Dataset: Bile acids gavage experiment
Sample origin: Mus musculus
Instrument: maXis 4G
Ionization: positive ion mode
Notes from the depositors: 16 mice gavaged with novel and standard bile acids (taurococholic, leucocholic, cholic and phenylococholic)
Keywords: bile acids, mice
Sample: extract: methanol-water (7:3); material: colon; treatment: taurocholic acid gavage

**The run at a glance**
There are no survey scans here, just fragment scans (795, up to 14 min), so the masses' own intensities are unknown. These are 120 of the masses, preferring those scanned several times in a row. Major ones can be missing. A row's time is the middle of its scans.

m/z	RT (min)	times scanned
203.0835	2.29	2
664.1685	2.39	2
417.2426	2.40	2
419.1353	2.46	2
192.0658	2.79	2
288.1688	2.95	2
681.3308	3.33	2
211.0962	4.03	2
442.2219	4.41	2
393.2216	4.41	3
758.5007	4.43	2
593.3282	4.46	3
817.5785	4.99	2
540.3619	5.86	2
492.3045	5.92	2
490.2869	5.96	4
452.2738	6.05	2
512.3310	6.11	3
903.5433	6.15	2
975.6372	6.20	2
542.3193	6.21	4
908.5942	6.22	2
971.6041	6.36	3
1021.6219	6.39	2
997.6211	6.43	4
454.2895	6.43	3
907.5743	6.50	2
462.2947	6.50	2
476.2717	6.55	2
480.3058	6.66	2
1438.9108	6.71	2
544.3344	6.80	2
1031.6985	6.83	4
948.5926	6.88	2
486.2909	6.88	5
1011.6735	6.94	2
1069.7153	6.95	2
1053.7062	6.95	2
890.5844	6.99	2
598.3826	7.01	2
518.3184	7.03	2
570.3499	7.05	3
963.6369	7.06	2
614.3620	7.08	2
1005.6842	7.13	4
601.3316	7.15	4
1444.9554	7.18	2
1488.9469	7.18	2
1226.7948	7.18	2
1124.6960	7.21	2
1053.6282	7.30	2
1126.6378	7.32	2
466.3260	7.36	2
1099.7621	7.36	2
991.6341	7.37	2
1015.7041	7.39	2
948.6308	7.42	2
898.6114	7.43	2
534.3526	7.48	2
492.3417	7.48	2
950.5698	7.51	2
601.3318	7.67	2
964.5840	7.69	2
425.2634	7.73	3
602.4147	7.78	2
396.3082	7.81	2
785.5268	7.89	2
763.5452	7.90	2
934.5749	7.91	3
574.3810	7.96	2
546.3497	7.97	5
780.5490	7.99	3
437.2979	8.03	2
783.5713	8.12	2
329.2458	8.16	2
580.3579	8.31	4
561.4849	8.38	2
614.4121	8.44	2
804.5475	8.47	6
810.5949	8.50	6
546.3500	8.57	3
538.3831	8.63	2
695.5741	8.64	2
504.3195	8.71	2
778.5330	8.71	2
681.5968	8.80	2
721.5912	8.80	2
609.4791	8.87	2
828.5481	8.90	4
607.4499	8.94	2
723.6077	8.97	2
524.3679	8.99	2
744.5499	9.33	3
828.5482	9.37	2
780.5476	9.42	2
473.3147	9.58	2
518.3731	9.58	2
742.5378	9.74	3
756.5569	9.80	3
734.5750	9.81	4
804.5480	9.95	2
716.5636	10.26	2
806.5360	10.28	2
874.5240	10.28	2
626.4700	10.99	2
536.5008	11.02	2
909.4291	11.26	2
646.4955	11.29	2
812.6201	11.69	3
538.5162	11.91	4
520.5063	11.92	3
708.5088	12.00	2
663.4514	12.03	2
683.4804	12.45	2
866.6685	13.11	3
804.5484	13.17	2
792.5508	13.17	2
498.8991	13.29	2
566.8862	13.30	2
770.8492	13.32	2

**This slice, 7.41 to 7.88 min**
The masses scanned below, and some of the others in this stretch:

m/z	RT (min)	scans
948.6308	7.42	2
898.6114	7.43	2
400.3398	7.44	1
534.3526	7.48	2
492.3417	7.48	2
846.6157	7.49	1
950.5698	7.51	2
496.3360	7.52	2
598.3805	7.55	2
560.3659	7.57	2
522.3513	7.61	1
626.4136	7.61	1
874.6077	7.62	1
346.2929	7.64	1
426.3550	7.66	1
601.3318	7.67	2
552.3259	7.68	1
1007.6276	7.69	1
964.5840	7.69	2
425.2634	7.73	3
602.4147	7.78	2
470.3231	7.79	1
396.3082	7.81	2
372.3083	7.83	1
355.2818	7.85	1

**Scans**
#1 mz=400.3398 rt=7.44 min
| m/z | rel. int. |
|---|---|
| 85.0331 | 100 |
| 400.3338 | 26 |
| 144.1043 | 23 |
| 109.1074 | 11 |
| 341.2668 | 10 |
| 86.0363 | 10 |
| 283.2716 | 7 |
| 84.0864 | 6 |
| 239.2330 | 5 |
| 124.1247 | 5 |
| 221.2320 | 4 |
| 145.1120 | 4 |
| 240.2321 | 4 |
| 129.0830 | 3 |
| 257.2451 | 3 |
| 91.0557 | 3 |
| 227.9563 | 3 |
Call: Composition C23H46NO4+; not identified further. This scan alone may not settle the call. Some main peaks are unassigned, so the spectrum may be mixed.

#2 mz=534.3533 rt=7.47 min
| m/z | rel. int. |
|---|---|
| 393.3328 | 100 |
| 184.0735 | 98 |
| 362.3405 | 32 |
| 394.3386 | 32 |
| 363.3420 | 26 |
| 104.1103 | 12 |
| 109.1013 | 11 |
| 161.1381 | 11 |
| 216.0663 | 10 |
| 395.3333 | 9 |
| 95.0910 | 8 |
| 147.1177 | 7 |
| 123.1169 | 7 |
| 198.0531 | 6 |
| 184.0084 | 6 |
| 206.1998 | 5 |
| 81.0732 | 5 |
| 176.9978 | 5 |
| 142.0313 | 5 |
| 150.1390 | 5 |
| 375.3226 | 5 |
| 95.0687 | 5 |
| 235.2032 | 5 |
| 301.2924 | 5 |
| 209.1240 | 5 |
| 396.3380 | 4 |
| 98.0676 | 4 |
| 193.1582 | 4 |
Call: Composition C27H53NO7P+; not identified further.

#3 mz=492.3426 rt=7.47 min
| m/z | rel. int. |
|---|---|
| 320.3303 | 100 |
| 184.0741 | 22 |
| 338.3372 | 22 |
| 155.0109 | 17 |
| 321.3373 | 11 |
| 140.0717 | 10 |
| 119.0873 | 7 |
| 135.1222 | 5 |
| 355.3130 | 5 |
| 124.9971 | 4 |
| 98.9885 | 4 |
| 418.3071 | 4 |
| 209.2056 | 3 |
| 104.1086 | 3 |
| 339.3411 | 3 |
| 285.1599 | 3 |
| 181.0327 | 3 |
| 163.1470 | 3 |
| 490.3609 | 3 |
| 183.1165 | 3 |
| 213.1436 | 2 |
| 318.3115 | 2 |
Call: Probably LPE O-20:2, C25H50NO6P, as [M+H]+. Confidence 0.84.
Peak formulas, by exact mass: 155.0109: C3H8O5P+ | 184.0741: C5H15NO4P+ | 320.3303: C22H42N+ (loss of C3H9O6P)

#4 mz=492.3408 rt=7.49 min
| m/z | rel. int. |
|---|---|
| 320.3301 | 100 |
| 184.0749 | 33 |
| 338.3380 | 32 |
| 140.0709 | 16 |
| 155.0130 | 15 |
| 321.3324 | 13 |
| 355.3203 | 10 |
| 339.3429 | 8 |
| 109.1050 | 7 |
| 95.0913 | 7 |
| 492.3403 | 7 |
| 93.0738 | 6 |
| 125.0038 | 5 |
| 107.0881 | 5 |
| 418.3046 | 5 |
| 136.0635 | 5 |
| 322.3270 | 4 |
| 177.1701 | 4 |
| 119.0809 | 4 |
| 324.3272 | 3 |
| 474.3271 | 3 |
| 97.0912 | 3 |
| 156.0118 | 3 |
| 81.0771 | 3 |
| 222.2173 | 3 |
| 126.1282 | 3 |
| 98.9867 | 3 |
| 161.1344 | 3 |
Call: Tentatively the lipid LPE O-20:2 (C25H50NO6P, [M+H]+). This scan alone may not settle the call. Confidence 0.55.
Peak formulas, by exact mass: 140.0709: C7H10NO2+ | 184.0749: C12H10NO+ | 320.3301: C22H42N+ (loss of C3H9O6P) | 355.3203: C22H43O3+ (loss of C3H8NO3P) | 492.3403: precursor

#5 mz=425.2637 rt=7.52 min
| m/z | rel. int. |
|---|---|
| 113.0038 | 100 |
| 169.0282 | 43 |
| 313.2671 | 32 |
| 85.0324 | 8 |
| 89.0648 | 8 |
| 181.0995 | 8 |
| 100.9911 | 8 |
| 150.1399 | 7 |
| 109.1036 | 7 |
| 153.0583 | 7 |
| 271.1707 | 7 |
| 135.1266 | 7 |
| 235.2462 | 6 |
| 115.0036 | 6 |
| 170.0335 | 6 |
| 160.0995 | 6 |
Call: Tentative composition C20H42O7P+. This scan alone may not settle the call. Some main peaks are unassigned, so the spectrum may be mixed.

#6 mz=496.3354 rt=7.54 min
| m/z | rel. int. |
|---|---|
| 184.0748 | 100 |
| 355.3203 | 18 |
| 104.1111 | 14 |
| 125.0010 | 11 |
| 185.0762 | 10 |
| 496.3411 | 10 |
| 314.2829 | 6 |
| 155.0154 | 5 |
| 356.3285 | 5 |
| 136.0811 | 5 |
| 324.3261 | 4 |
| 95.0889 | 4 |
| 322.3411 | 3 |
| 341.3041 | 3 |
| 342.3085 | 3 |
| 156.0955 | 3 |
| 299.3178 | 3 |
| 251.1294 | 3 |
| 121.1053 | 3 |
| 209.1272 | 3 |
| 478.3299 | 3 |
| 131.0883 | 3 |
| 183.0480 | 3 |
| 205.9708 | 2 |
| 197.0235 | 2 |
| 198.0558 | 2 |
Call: Composition C24H51NO7P+; not identified further. Confidence 0.99. Likely class: Glycerophospholipids.
Peak formulas, by exact mass: 184.0748: C12H10NO+ | 314.2829: C22H36N+ | 355.3203: C22H43O3+ (loss of C2H8NO4P) | 496.3411: precursor

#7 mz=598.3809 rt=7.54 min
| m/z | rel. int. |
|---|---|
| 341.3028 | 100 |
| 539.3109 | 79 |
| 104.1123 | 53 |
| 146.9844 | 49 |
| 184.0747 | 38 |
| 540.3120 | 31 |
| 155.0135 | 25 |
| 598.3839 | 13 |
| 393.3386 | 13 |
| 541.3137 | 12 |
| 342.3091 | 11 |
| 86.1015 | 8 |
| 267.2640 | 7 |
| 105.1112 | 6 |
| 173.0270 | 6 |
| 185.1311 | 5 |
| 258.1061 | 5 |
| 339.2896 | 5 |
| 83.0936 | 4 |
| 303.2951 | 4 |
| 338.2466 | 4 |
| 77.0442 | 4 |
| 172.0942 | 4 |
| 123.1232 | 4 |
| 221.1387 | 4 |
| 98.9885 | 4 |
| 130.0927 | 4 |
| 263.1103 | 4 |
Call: Tentative composition C30H58NNaO7P+.

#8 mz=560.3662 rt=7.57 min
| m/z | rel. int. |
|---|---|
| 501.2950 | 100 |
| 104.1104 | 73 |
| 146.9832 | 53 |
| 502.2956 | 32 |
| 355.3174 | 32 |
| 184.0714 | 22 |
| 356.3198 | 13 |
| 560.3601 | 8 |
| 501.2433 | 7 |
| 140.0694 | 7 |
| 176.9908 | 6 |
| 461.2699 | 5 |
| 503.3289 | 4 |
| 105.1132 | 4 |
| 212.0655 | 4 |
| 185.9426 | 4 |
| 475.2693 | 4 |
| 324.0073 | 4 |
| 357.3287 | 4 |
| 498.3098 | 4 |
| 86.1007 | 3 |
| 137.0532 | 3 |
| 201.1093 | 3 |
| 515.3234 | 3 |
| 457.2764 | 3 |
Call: Tentatively the lipid LPC 19:0 (C27H56NO7P, [M+Na]+).

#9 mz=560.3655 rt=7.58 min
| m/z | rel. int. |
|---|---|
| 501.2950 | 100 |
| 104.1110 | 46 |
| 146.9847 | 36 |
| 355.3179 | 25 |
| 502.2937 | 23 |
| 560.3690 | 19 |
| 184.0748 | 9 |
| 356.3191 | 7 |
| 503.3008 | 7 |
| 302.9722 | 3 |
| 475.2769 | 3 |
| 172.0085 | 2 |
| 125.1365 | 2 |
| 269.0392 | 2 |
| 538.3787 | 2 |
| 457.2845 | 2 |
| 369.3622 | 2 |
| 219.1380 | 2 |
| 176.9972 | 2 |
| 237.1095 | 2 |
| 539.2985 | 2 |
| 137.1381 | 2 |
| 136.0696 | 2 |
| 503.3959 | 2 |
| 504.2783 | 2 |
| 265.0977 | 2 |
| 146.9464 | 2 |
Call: Tentatively the lipid LPC 19:0 (C27H56NO7P, [M+Na]+). Confidence 0.56.
Peak formulas, by exact mass: 146.9847: C4H4O4P+ | 184.0748: C12H10NO+ | 501.2950: C24H47NaO7P+ (loss of C3H9N) | 560.3690: precursor

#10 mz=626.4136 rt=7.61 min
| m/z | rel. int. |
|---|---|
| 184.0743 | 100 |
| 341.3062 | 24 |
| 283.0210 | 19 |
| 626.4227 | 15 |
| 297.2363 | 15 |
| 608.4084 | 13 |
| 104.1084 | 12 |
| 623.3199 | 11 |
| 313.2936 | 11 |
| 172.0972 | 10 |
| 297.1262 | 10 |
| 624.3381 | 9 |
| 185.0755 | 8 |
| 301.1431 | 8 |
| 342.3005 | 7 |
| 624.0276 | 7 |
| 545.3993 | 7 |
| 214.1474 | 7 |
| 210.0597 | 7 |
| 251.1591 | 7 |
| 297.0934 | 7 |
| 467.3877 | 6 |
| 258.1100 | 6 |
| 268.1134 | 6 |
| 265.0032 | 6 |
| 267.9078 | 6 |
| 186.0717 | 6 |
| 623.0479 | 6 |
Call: Likely formula C34H60NO7P ([M+H]+, ion C34H61NO7P+). Confidence 0.80.
Peak formulas, by exact mass: 172.0972: C8H14NO3+ | 184.0743: C5H15NO4P+ | 258.1100: C8H21NO6P+ | 268.1134: C20H14N+ | 301.1431: C18H21O4+ | 341.3062: C21H41O3+ | 342.3005: C20H40NO3+ | 608.4084: C34H59NO6P+ (loss of H2O) | 626.4227: precursor

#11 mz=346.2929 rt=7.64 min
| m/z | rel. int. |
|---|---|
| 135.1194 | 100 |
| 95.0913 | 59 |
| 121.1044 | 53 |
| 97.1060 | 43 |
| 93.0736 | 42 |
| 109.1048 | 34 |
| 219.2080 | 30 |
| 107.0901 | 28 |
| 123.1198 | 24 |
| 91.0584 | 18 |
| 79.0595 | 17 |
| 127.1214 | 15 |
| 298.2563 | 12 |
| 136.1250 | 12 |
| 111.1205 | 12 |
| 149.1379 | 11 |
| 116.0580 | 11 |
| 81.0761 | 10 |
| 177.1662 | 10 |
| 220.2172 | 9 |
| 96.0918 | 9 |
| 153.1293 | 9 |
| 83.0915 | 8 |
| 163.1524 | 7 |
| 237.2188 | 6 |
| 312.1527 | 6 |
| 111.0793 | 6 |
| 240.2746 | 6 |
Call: Composition C19H40NO4+; not identified further. Some main peaks are unassigned, so the spectrum may be mixed.

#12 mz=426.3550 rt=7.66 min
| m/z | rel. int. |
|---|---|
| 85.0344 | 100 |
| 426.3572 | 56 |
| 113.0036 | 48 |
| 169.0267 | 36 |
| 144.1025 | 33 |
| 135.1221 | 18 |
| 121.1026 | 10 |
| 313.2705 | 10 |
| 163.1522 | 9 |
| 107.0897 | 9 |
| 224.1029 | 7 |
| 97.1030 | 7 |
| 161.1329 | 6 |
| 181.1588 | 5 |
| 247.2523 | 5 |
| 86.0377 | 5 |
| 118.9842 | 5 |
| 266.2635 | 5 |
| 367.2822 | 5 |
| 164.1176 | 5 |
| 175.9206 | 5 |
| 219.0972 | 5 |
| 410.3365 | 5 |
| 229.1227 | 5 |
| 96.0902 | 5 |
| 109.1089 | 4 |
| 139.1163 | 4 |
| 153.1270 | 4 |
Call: Tentative composition C25H48NO4+. Some main peaks are unassigned, so the spectrum may be mixed.

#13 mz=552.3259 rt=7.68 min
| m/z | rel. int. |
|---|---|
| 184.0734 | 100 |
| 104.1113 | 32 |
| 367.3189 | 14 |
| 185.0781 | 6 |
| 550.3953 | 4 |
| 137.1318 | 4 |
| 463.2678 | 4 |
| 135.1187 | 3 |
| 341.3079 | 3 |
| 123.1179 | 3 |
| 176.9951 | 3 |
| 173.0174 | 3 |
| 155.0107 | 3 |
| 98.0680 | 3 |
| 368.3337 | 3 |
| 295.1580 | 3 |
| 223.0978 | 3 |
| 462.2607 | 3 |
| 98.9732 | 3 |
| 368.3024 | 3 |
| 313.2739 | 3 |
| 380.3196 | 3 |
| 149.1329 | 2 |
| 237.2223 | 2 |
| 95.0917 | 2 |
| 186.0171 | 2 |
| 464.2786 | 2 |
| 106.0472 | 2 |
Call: Tentative composition C26H51NO9P+. Confidence 0.78.
Peak formulas, by exact mass: 184.0734: C5H15NO4P+ | 367.3189: C23H43O3+ (loss of C3H8NO6P)

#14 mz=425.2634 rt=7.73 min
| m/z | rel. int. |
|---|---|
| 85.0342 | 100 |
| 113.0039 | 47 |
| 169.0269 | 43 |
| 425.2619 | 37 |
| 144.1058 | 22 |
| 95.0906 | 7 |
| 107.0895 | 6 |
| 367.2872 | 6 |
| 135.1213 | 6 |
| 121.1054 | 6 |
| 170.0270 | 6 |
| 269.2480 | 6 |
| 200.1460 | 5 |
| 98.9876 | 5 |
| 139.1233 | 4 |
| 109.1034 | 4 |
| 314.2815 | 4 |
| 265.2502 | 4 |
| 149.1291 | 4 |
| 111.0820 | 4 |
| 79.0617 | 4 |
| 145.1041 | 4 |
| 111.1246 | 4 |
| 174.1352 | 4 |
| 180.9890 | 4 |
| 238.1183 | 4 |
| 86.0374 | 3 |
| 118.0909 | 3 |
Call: Tentative composition C20H42O7P+. This scan alone may not settle the call. Some main peaks are unassigned, so the spectrum may be mixed.

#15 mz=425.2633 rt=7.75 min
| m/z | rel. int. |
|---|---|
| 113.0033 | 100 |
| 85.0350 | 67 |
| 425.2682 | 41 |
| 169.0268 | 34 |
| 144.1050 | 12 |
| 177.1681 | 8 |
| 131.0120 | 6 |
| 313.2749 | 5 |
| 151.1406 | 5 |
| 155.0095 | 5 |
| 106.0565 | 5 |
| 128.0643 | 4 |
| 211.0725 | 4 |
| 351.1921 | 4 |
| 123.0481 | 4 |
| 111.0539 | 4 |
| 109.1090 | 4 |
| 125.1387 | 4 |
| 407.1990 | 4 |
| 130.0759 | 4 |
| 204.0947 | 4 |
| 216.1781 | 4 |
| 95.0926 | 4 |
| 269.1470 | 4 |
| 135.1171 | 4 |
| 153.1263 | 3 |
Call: Tentative composition C20H42O7P+. This scan alone may not settle the call. Some main peaks are unassigned, so the spectrum may be mixed.

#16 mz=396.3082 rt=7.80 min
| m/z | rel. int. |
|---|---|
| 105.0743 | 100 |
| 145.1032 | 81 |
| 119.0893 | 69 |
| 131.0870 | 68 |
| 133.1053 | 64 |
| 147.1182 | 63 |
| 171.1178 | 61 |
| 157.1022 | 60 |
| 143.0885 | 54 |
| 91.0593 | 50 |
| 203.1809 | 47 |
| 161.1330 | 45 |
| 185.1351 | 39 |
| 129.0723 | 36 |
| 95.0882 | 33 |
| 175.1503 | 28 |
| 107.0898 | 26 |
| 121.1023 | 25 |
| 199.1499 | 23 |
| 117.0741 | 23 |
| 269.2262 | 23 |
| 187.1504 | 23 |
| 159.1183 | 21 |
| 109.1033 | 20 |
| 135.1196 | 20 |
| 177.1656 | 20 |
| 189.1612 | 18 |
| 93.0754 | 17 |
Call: Composition C23H42NO4+; not identified further. Some main peaks are unassigned, so the spectrum may be mixed.

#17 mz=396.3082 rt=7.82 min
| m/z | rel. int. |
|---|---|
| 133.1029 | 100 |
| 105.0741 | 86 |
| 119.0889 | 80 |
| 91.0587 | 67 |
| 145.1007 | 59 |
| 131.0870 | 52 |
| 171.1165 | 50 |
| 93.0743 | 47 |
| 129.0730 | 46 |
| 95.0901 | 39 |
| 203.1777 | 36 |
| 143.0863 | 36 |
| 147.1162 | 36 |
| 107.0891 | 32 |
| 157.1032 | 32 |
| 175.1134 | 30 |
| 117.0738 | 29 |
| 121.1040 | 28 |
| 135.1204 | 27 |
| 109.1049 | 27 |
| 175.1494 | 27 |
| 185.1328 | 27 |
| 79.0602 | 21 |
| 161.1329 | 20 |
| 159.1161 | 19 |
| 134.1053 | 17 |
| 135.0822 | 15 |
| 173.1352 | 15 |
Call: Composition C23H42NO4+; not identified further. This scan alone may not settle the call. Some main peaks are unassigned, so the spectrum may be mixed.

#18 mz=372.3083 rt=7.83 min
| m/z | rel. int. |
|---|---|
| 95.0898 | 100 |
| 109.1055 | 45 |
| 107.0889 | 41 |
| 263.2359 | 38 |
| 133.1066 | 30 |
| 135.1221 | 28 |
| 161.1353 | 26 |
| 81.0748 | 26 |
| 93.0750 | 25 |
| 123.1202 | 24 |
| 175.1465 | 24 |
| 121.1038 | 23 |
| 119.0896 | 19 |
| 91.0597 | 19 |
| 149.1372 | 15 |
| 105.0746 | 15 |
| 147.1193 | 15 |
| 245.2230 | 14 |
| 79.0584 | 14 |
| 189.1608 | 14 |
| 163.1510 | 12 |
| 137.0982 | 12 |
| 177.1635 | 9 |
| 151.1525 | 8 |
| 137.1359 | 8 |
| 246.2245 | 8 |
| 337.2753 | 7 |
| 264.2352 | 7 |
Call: Composition C21H42NO4+; not identified further. This scan alone may not settle the call. Some main peaks are unassigned, so the spectrum may be mixed.

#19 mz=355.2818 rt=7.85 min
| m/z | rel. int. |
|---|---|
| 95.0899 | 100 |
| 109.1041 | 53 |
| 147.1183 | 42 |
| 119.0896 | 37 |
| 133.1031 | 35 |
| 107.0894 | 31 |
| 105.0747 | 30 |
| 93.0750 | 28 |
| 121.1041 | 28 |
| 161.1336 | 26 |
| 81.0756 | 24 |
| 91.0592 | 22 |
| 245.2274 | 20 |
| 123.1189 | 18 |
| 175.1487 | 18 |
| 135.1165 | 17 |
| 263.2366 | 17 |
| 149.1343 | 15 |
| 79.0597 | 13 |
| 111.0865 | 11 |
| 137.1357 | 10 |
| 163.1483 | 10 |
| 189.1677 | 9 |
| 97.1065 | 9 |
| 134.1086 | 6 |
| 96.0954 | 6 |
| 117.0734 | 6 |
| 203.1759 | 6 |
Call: Tentative composition C21H39O4+. This ion alone may not settle the call. Some main peaks are unassigned, so the spectrum may be mixed.

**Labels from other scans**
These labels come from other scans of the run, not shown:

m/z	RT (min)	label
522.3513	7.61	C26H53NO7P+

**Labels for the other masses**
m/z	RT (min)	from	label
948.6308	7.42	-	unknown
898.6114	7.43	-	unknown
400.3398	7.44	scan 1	probably C23H46NO4+ (the spectrum may be mixed)
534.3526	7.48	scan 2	probably C27H53NO7P+
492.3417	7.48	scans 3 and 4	likely LPE O-20:2, C25H50NO6P [M+H]+
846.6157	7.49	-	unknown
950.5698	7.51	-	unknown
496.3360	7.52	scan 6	C24H51NO7P+
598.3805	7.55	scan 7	tentatively C30H58NNaO7P+
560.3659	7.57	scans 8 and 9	tentatively LPC 19:0, C27H56NO7P [M+Na]+
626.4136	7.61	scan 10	probably C34H60NO7P [M+H]+
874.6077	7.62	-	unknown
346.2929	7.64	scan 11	probably C19H40NO4+ (the spectrum may be mixed)
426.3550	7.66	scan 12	tentatively C25H48NO4+ (the spectrum may be mixed)
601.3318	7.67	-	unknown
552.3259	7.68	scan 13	tentatively C26H51NO9P+
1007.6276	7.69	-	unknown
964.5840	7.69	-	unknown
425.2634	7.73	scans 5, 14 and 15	tentatively C20H42O7P+ (the spectrum may be mixed)
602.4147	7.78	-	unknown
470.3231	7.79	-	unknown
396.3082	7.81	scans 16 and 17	probably C23H42NO4+ (the spectrum may be mixed)
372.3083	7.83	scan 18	probably C21H42NO4+ (the spectrum may be mixed)
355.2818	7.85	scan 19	tentatively C21H39O4+ (the spectrum may be mixed)